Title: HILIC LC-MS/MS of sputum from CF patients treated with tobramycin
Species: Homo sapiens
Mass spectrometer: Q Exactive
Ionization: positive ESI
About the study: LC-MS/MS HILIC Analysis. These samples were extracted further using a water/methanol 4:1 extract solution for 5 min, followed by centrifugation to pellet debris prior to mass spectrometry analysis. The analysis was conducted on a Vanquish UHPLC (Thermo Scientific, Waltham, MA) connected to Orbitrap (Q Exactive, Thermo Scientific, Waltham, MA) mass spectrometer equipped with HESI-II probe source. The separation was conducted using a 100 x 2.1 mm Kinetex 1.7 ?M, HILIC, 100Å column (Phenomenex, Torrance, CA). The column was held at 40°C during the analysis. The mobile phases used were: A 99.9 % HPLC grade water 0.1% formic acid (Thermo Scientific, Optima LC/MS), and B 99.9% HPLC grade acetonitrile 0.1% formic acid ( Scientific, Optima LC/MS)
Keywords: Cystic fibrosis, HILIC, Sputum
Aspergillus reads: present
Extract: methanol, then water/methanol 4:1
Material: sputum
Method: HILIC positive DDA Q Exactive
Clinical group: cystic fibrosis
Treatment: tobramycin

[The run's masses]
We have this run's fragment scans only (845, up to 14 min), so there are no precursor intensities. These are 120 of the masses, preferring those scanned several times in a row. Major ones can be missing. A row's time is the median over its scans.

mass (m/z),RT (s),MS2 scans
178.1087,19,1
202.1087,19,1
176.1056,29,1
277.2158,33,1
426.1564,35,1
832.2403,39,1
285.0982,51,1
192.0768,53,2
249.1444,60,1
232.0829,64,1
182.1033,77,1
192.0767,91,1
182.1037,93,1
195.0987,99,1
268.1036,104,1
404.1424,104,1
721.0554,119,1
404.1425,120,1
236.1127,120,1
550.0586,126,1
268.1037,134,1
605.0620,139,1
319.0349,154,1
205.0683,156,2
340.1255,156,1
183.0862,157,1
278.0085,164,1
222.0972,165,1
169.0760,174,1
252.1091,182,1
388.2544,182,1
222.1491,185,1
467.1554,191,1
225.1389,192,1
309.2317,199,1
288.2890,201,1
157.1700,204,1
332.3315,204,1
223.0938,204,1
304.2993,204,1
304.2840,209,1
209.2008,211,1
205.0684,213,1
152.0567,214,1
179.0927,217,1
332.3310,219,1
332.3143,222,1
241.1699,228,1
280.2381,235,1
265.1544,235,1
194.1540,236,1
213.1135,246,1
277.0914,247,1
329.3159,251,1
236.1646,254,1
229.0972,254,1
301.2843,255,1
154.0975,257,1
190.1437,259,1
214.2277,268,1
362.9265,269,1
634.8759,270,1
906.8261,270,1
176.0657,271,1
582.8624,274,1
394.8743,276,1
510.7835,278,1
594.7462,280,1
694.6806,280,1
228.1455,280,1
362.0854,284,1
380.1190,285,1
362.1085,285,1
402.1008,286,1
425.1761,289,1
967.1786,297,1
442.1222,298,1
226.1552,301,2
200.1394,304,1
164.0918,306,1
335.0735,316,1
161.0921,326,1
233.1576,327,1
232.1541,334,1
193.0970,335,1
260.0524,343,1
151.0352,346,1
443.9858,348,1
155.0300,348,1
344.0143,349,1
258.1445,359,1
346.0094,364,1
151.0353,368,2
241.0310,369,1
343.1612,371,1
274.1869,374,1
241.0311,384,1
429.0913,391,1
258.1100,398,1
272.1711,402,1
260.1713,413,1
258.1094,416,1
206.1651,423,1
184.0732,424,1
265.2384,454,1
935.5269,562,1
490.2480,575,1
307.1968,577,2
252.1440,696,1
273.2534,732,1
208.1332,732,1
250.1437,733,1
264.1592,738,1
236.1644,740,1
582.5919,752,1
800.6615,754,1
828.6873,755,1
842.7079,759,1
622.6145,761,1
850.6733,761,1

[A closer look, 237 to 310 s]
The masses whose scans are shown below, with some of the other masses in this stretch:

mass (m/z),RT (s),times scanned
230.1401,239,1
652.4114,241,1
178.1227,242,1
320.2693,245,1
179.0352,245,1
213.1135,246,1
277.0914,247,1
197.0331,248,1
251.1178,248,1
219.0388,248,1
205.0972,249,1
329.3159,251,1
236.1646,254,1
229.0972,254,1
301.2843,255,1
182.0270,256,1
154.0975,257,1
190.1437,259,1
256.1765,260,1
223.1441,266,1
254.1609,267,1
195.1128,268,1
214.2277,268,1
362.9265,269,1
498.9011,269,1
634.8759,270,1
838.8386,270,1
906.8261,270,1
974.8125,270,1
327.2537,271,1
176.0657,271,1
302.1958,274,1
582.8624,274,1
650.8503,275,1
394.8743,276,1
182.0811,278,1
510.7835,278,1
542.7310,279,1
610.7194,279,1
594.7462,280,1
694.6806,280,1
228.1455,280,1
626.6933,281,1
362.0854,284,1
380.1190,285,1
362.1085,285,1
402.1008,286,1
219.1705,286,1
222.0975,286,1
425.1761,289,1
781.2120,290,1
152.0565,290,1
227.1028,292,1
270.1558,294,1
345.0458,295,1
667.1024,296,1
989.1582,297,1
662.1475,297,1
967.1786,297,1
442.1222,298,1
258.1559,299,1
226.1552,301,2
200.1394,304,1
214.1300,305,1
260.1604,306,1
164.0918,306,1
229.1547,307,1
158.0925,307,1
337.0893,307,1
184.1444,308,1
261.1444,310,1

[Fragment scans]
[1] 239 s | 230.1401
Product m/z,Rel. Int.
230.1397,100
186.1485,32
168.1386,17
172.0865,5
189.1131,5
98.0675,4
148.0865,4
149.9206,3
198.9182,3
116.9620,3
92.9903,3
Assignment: Best ion formula, uncertain: C12H16N5+. This scan alone may not settle the call.

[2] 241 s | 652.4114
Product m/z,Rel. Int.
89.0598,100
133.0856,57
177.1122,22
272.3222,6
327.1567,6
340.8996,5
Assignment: Likely HO-PEG14-OH, OCCOCCOCCOCCOCCOCCOCCOCCOCCOCCOCCOCCOCCOCCO (C28H58O15, [M+NH4]+). Confidence 0.84. Class: Organooxygen compounds.
Peak assignments: 89.0598 C4H9O2+; 133.0856 C6H13O3+; 177.1122 C8H17O4+
Possible structures for C28H58O15 [M+NH4]+ (probability): HO-PEG14-OH, OCCOCCOCCOCCOCCOCCOCCOCCOCCOCCOCCOCCOCCOCCO: 0.84; something else: 0.16

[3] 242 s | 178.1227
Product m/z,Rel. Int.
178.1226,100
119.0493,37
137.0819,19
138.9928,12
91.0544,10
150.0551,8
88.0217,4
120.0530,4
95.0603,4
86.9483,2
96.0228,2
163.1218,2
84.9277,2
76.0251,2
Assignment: Likely formula C11H16NO ([M]+, ion C11H16NO+).

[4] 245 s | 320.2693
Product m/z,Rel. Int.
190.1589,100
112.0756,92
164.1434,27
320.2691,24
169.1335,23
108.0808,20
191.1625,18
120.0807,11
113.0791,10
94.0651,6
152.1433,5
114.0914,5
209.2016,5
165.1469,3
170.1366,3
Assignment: Ranked ion formulas (unconfirmed): C19H34N3O+, score 0.88. The first would be C19H33N3O as [M+H]+. Assuming C19H34N3O+: assigned ions: 209.2016 C13H25N2+, 190.1589 C13H20N+, 169.1335 C9H17N2O+, 164.1434 C11H18N+, 152.1433 C10H18N+, 120.0807 C8H10N+, 114.0914 C6H12NO+, 112.0756 C6H10NO+, 108.0808 C7H10N+, 94.0651 C6H8N+.

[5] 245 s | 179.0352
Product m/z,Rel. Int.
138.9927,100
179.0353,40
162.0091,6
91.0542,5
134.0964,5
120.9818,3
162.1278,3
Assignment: Probably not a sample metabolite as such: iron adduct ion, FeC3H13N3O2+. Confidence 0.83.

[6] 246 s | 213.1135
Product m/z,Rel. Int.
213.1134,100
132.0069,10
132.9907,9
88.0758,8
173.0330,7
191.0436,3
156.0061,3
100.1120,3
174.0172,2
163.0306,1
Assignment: Likely inorganic or metal-containing ion. This scan alone may not settle the call. Confidence 0.78.

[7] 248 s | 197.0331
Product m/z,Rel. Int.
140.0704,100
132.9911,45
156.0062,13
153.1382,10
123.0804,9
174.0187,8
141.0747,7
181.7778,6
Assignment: Not annotated.

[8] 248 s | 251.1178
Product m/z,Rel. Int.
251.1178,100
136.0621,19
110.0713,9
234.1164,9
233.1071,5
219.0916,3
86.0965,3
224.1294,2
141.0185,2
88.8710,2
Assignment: Mass differences fit H2O to 233.1071, CH4O to 219.0916. Low-mass fragments fit 86.0965 C5H12N+.

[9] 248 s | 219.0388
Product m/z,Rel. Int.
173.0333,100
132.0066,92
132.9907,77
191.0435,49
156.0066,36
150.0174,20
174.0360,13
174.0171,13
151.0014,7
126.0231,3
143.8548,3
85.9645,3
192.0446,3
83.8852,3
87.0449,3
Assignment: Mass differences fit CO to 191.0435, CH3NO to 174.0171, CH2O2 to 173.0333.

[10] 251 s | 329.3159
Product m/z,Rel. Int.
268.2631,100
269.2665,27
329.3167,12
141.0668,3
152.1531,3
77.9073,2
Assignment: Ion formula C19H41N2O2+; adduct and structure open. Confidence 0.94.
Peak assignments: 268.2631 C17H34NO+ (C2H7NO lost); 329.3167 C19H41N2O2+ precursor
Possible structures for C19H40N2O2 [M+H]+ (probability): N,N-dimethyl-3-(tetradecanoylamino)propan-1-amine oxide, CCCCCCCCCCCCCC(=O)NCCC[N+](C)(C)[O-]: 0.35; 6-(2-hydroxyethylamino)-N-undecylhexanamide, CCCCCCCCCCCNC(=O)CCCCCNCCO: 0.04; something else: 0.61

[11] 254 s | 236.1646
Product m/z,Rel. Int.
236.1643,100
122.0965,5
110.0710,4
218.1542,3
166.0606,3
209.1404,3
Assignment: Ion formula C14H22NO2+; adduct and structure open. Confidence 0.98.
Peak assignments: 122.0965 C8H12N+; 209.1404 C12H19NO2+•; 218.1542 C14H20NO+ (H2O lost); 236.1643 C14H22NO2+ precursor

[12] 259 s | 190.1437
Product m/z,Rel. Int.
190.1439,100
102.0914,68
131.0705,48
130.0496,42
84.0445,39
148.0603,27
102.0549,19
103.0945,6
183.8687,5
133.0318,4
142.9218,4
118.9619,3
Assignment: Likely formula C9H19NO3 ([M+H]+, ion C9H20NO3+). Confidence 0.79.
Peak assignments: 84.0445 C4H6NO+; 102.0549 C4H8NO2+ (C5H12O lost); 102.0914 C5H12NO+ (C4H8O2 lost); 131.0705 C6H11O3+ (C3H9N lost); 190.1439 C9H20NO3+ precursor

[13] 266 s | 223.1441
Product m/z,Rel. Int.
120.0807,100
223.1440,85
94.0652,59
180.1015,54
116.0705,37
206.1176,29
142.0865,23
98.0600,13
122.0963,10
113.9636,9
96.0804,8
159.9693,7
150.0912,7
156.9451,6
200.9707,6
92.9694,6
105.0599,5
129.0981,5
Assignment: Ion formula C12H19N2O2+; adduct and structure open. Confidence 0.99.
Peak assignments: 94.0652 C6H8N+; 96.0804 C6H10N+; 98.0600 C5H8NO+; 116.0705 C5H10NO2+; 120.0807 C8H10N+; 122.0963 C8H12N+; 142.0865 C7H12NO2+ (C5H7N lost); 150.0912 C9H12NO+ (C3H7NO lost); 180.1015 C10H14NO2+ (C2H5N lost); 206.1176 C12H16NO2+ (NH3 lost); 223.1440 C12H19N2O2+ precursor

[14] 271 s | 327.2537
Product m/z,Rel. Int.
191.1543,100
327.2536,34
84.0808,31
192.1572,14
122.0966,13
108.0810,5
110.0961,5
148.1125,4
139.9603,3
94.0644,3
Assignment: Ranked ion formulas (unconfirmed): C20H31N4+, score 0.55. Assuming C20H31N4+: assigned ions: 191.1543 C12H19N2+, 122.0966 C8H12N+, 110.0961 C7H12N+, 108.0810 C7H10N+, 84.0808 C5H10N+.

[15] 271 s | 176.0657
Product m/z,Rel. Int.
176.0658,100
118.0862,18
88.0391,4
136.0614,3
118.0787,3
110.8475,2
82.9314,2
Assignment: Low-mass fragments fit 88.0391 C3H6NO2+.

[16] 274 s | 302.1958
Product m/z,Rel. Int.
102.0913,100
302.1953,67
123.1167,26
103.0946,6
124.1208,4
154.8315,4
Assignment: Likely formula C15H27NO5 ([M+H]+, ion C15H28NO5+). Confidence 0.97.
Peak assignments: 102.0913 C5H12NO+; 123.1167 C9H15+; 302.1953 C15H28NO5+ precursor
Possible structures for C15H27NO5 [M+H]+ (probability): CC1(C)CC(OC(=O)CCC(=O)O)CC(C)(C)N1CCO: 0.49; CCON1C(C)(C)CC(OC(=O)CCC(=O)O)CC1(C)C: 0.10; CC(O)N1C(C)(C)CC(OC(=O)CCC(=O)O)CC1(C)C: 0.05; something else: 0.36

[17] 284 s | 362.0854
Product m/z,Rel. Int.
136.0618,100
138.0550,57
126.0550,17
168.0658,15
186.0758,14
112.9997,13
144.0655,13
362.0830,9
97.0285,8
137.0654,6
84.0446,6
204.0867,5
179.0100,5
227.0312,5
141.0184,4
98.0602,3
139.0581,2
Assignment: Likely formula C11H16N5O7P ([M+H]+, ion C11H17N5O7P+). This scan alone may not settle the call. Confidence 0.92.
Peak assignments: 84.0446 C4H6NO+; 97.0285 C5H5O2+; 112.9997 CH6O4P+; 126.0550 C6H8NO2+; 136.0618 C5H6N5+; 138.0550 C7H8NO2+; 141.0184 C6H5O4+; 144.0655 C6H10NO3+; 168.0658 C8H10NO3+; 179.0100 C5H8O5P+; 227.0312 C6H12O7P+; 362.0830 C11H17N5O7P+ precursor
Possible structures for C11H16N5O7P [M+H]+ (probability): COP(=O)(O)OCC1OC(n2cnc3c(N)ncnc32)C(O)C1O: 0.15; something else: 0.85

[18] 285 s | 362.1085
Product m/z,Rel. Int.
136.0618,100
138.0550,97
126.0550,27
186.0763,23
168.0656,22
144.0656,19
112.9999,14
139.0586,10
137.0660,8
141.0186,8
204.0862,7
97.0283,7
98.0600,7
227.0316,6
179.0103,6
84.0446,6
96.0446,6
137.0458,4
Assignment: Ion formula C14H20NO10+; adduct and structure open. Confidence 0.96. Class: Organooxygen compounds. This scan alone may not settle the call.
Peak assignments: 84.0446 C4H6NO+; 96.0446 C5H6NO+; 97.0283 C5H5O2+; 98.0600 C5H8NO+; 126.0550 C6H8NO2+; 138.0550 C7H8NO2+; 141.0186 C6H5O4+; 144.0656 C6H10NO3+; 168.0656 C8H10NO3+; 186.0763 C8H12NO4+; 204.0862 C8H14NO5+

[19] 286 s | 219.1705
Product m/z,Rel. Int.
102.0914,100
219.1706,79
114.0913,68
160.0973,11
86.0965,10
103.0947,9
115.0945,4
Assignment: Best ion formula, uncertain: C10H23N2O3+. Confidence 0.73.
Peak assignments: 86.0965 C5H12N+; 102.0914 C5H12NO+; 114.0913 C6H12NO+; 160.0973 C7H14NO3+ (C3H9N lost); 219.1706 C10H23N2O3+ precursor

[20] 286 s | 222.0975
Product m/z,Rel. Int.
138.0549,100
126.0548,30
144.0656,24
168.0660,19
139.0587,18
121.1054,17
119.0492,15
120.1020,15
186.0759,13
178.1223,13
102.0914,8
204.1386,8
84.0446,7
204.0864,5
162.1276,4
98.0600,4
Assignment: Tentatively N-acetylglucosamine, CC(=O)NC1C(O)OC(CO)C(O)C1O or a related isomer (C8H15NO6, [M+H]+). Confidence 0.69. Class: Organooxygen compounds.
Peak assignments: 84.0446 C4H6NO+; 102.0914 C5H12NO+; 120.1020 C5H14NO2+; 126.0548 C6H8NO2+; 138.0549 C7H8NO2+; 144.0656 C6H10NO3+ (C2H6O3 lost); 168.0660 C8H10NO3+ (3 H2O lost); 186.0759 C8H12NO4+ (2 H2O lost); 204.0864 C8H14NO5+ (H2O lost)
Possible structures for C8H15NO6 [M+H]+ (probability): N-Acetyl-D-Mannosamine, CC(=O)NC(C=O)C(O)C(O)C(O)CO: 0.06; N-acetylglucosamine, CC(=O)NC1C(O)OC(CO)C(O)C1O: 0.06; something else: 0.88

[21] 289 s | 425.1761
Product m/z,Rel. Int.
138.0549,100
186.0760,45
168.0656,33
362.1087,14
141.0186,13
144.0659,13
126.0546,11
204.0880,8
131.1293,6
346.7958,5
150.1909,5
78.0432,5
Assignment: Best ion formula, uncertain: C16H29N2O11+. Confidence 0.70.
Peak assignments: 126.0546 C6H8NO2+; 138.0549 C7H8NO2+; 141.0186 C6H5O4+; 144.0659 C6H10NO3+; 168.0656 C8H10NO3+; 186.0760 C8H12NO4+; 362.1087 C14H20NO10+

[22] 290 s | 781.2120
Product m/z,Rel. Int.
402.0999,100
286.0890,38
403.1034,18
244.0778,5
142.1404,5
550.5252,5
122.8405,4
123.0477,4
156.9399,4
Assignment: Ion formula C28H42N2NaO22+; adduct and structure open. Confidence 0.97. Class: Organooxygen compounds.
Peak assignments: 286.0890 C10H17NNaO7+; 402.0999 C14H21NNaO11+

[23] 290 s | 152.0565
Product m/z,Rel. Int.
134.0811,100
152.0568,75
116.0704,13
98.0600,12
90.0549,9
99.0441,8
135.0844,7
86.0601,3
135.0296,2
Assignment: Low-mass fragments fit 99.0441 C5H7O2+, 98.0600 C5H8NO+, 90.0549 C3H8NO2+.

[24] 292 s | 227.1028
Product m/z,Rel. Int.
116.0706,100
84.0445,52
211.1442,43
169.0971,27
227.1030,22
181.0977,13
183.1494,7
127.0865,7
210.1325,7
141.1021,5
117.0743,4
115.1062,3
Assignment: Tentatively PyroGlu-Pro, O=C1CCC(C(=O)N2CCCC2C(=O)O)N1 or a related isomer (C10H14N2O4, [M+H]+). Confidence 0.53. Class: Carboxylic acids and derivatives.
Peak assignments: 84.0445 C4H6NO+; 116.0706 C5H10NO2+; 127.0865 C6H11N2O+; 141.1021 C7H13N2O+ (C3H2O3 lost); 169.0971 C8H13N2O2+ (C2H2O2 lost); 181.0977 C9H13N2O2+ (CH2O2 lost); 227.1030 C10H15N2O4+ precursor
Possible structures for C10H14N2O4 [M+H]+ (probability): PyroGlu-Pro, O=C1CCC(C(=O)N2CCCC2C(=O)O)N1: 0.09; CC1=NC(C(=O)N2CCCC2C(=O)O)CO1: 0.04; something else: 0.87

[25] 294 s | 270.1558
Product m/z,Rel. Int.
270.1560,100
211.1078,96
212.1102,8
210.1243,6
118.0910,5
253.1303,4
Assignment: Best ion formula, uncertain: C11H20N5O3+. Confidence 0.63.
Peak assignments: 210.1243 C10H16N3O2+ (CH4N2O lost); 211.1078 C10H15N2O3+ (CH5N3 lost); 253.1303 C11H17N4O3+ (NH3 lost); 270.1560 C11H20N5O3+ precursor
Possible structures for C11H19N5O3 [M+H]+ (probability): N=C(N)NCCCC1NC(=O)C2CC(O)CN2C1=O (in silico): 0.06; CC(=O)CC1NC(=O)C(CCCN=C(N)N)NC1=O: 0.05; something else: 0.89

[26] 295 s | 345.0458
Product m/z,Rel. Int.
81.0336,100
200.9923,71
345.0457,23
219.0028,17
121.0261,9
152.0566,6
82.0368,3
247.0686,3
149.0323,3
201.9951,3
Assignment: [M+Na]+, C10H15N2O8P, Cc1cn(C2CC(O)C(COP(=O)(O)O)O2)c(=O)[nH]c1=O, Thymidine 5'-monophosphate [level 2]. (Nucleosides, nucleotides, and analogues / Pyrimidine nucleotides).
Peak assignments: 81.0336 C5H5O+; 121.0261 C5H6NaO2+; 149.0323 C5H6N2NaO2+; 200.9923 C5H7NaO5P+; 247.0686 C10H12N2NaO4+ (H3PO4 lost); 345.0457 C10H15N2NaO8P+ precursor

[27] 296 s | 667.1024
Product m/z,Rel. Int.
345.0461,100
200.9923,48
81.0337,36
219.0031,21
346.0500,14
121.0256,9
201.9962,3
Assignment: Elutes with scan 26, and the two masses fit one molecule, C10H15N2O8P, as [M+Na]+ there and [2M+Na]+ here. That would make the ion C20H30N4NaO16P2+.
Peak assignments: 81.0337 C5H5O+; 121.0256 C5H6NaO2+; 200.9923 C5H7NaO5P+

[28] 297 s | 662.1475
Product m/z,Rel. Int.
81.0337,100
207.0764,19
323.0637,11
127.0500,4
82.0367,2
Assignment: Elutes with scan 26, and together they fit one molecule, C10H15N2O8P, as [M+Na]+ there and [2M+NH4]+ here. The ion is then C20H34N5O16P2+.
Peak assignments: 81.0337 C5H5O+; 323.0637 C10H16N2O8P+

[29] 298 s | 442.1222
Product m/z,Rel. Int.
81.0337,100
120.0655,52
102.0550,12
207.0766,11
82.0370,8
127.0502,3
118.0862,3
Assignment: Likely formula C14H24N3O11P ([M+H]+, ion C14H25N3O11P+). Confidence 0.81.
Peak assignments: 81.0337 C5H5O+; 102.0550 C4H8NO2+; 120.0655 C4H10NO3+; 207.0766 C10H11N2O3+
Possible structures for C14H24N3O11P [M+H]+ (probability): Cc1cn(C2CC(O)C(COP(=O)(O)OC(N)C(O)C(O)CO)O2)c(=O)[nH]c1=O (in silico): 0.13; something else: 0.87

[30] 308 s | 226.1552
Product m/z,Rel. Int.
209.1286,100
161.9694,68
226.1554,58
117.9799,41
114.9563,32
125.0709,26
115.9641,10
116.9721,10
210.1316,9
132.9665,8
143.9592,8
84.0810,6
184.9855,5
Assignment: Best ion formula, uncertain: C11H20N3O2+. Another ion of the same compound would help confirm this.

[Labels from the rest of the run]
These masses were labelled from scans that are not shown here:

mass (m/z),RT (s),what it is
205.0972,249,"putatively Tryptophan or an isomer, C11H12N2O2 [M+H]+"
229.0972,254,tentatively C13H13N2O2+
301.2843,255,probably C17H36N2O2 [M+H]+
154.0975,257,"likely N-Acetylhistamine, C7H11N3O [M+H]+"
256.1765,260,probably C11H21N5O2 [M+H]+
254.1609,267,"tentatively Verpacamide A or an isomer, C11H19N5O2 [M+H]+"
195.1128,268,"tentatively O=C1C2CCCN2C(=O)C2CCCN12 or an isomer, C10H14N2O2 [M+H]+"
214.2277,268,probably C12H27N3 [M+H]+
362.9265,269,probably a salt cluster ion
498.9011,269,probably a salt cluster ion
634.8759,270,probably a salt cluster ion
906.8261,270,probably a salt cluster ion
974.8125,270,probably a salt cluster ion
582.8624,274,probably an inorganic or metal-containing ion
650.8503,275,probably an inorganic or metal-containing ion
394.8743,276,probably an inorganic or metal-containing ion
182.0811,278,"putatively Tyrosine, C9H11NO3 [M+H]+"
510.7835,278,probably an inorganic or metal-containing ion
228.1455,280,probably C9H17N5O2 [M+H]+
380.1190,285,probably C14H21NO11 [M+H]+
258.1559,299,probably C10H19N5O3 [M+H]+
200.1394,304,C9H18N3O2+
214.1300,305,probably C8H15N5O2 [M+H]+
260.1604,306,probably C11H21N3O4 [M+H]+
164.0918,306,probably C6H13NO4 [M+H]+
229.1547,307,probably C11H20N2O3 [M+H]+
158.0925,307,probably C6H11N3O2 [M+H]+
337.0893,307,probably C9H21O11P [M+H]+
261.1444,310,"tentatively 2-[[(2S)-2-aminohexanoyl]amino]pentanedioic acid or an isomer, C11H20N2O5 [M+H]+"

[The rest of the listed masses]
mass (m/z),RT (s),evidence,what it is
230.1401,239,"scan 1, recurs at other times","tentatively C12H16N5+ (perhaps background, or a peak's tail)"
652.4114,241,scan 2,"likely HO-PEG14-OH, C28H58O15 [M+NH4]+, usually a lab contaminant"
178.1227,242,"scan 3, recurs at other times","probably C11H16NO [M]+ (perhaps background, or a peak's tail)"
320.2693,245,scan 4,unlabelled
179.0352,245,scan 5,probably an iron adduct ion
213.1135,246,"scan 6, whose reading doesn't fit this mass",unlabelled
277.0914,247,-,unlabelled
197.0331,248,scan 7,unlabelled
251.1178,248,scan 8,unlabelled
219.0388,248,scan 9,unlabelled
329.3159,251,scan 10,C19H41N2O2+
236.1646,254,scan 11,C14H22NO2+
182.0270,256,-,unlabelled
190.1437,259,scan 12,probably C9H19NO3 [M+H]+
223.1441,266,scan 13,C12H19N2O2+
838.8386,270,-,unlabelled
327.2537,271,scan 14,unlabelled
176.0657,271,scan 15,unlabelled
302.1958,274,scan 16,probably C15H27NO5 [M+H]+
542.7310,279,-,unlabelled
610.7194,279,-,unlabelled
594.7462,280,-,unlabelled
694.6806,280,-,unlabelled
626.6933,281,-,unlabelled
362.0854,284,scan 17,probably C11H16N5O7P [M+H]+
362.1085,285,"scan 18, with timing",probably [M+H-H2O]+ of the molecule that gives 380.1190 (C14H21NO11)
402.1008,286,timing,probably [M+Na]+ of the molecule that gives 380.1190 (C14H21NO11)
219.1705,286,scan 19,tentatively C10H23N2O3+
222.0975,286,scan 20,"tentatively N-acetylglucosamine or an isomer, C8H15NO6 [M+H]+"
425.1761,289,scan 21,tentatively C16H29N2O11+
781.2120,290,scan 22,C28H42N2NaO22+
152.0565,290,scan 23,unlabelled
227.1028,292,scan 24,"tentatively PyroGlu-Pro or an isomer, C10H14N2O4 [M+H]+"
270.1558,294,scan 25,tentatively C11H20N5O3+
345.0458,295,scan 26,"putatively Thymidine 5'-monophosphate, C10H15N2O8P [M+Na]+"
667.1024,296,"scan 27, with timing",probably [2M+Na]+ of the molecule that gives 345.0458 (putatively Thymidine 5'-monophosphate)
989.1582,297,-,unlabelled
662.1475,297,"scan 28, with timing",probably [2M+NH4]+ of the molecule that gives 345.0458 (putatively Thymidine 5'-monophosphate)
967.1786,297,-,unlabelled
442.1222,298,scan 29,probably C14H24N3O11P [M+H]+
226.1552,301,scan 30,tentatively C11H20N3O2+
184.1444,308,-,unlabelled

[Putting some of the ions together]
- At 285 s, 3 masses probably come from one molecule, C14H21NO11: 380.1190 [M+H]+, 402.1008 [M+Na]+ and 362.1085 [M+H-H2O]+.
- At 295 s, 3 masses probably come from one molecule, putatively Thymidine 5'-monophosphate (C10H15N2O8P): 345.0458 [M+Na]+, 667.1024 [2M+Na]+ and 662.1475 [2M+NH4]+.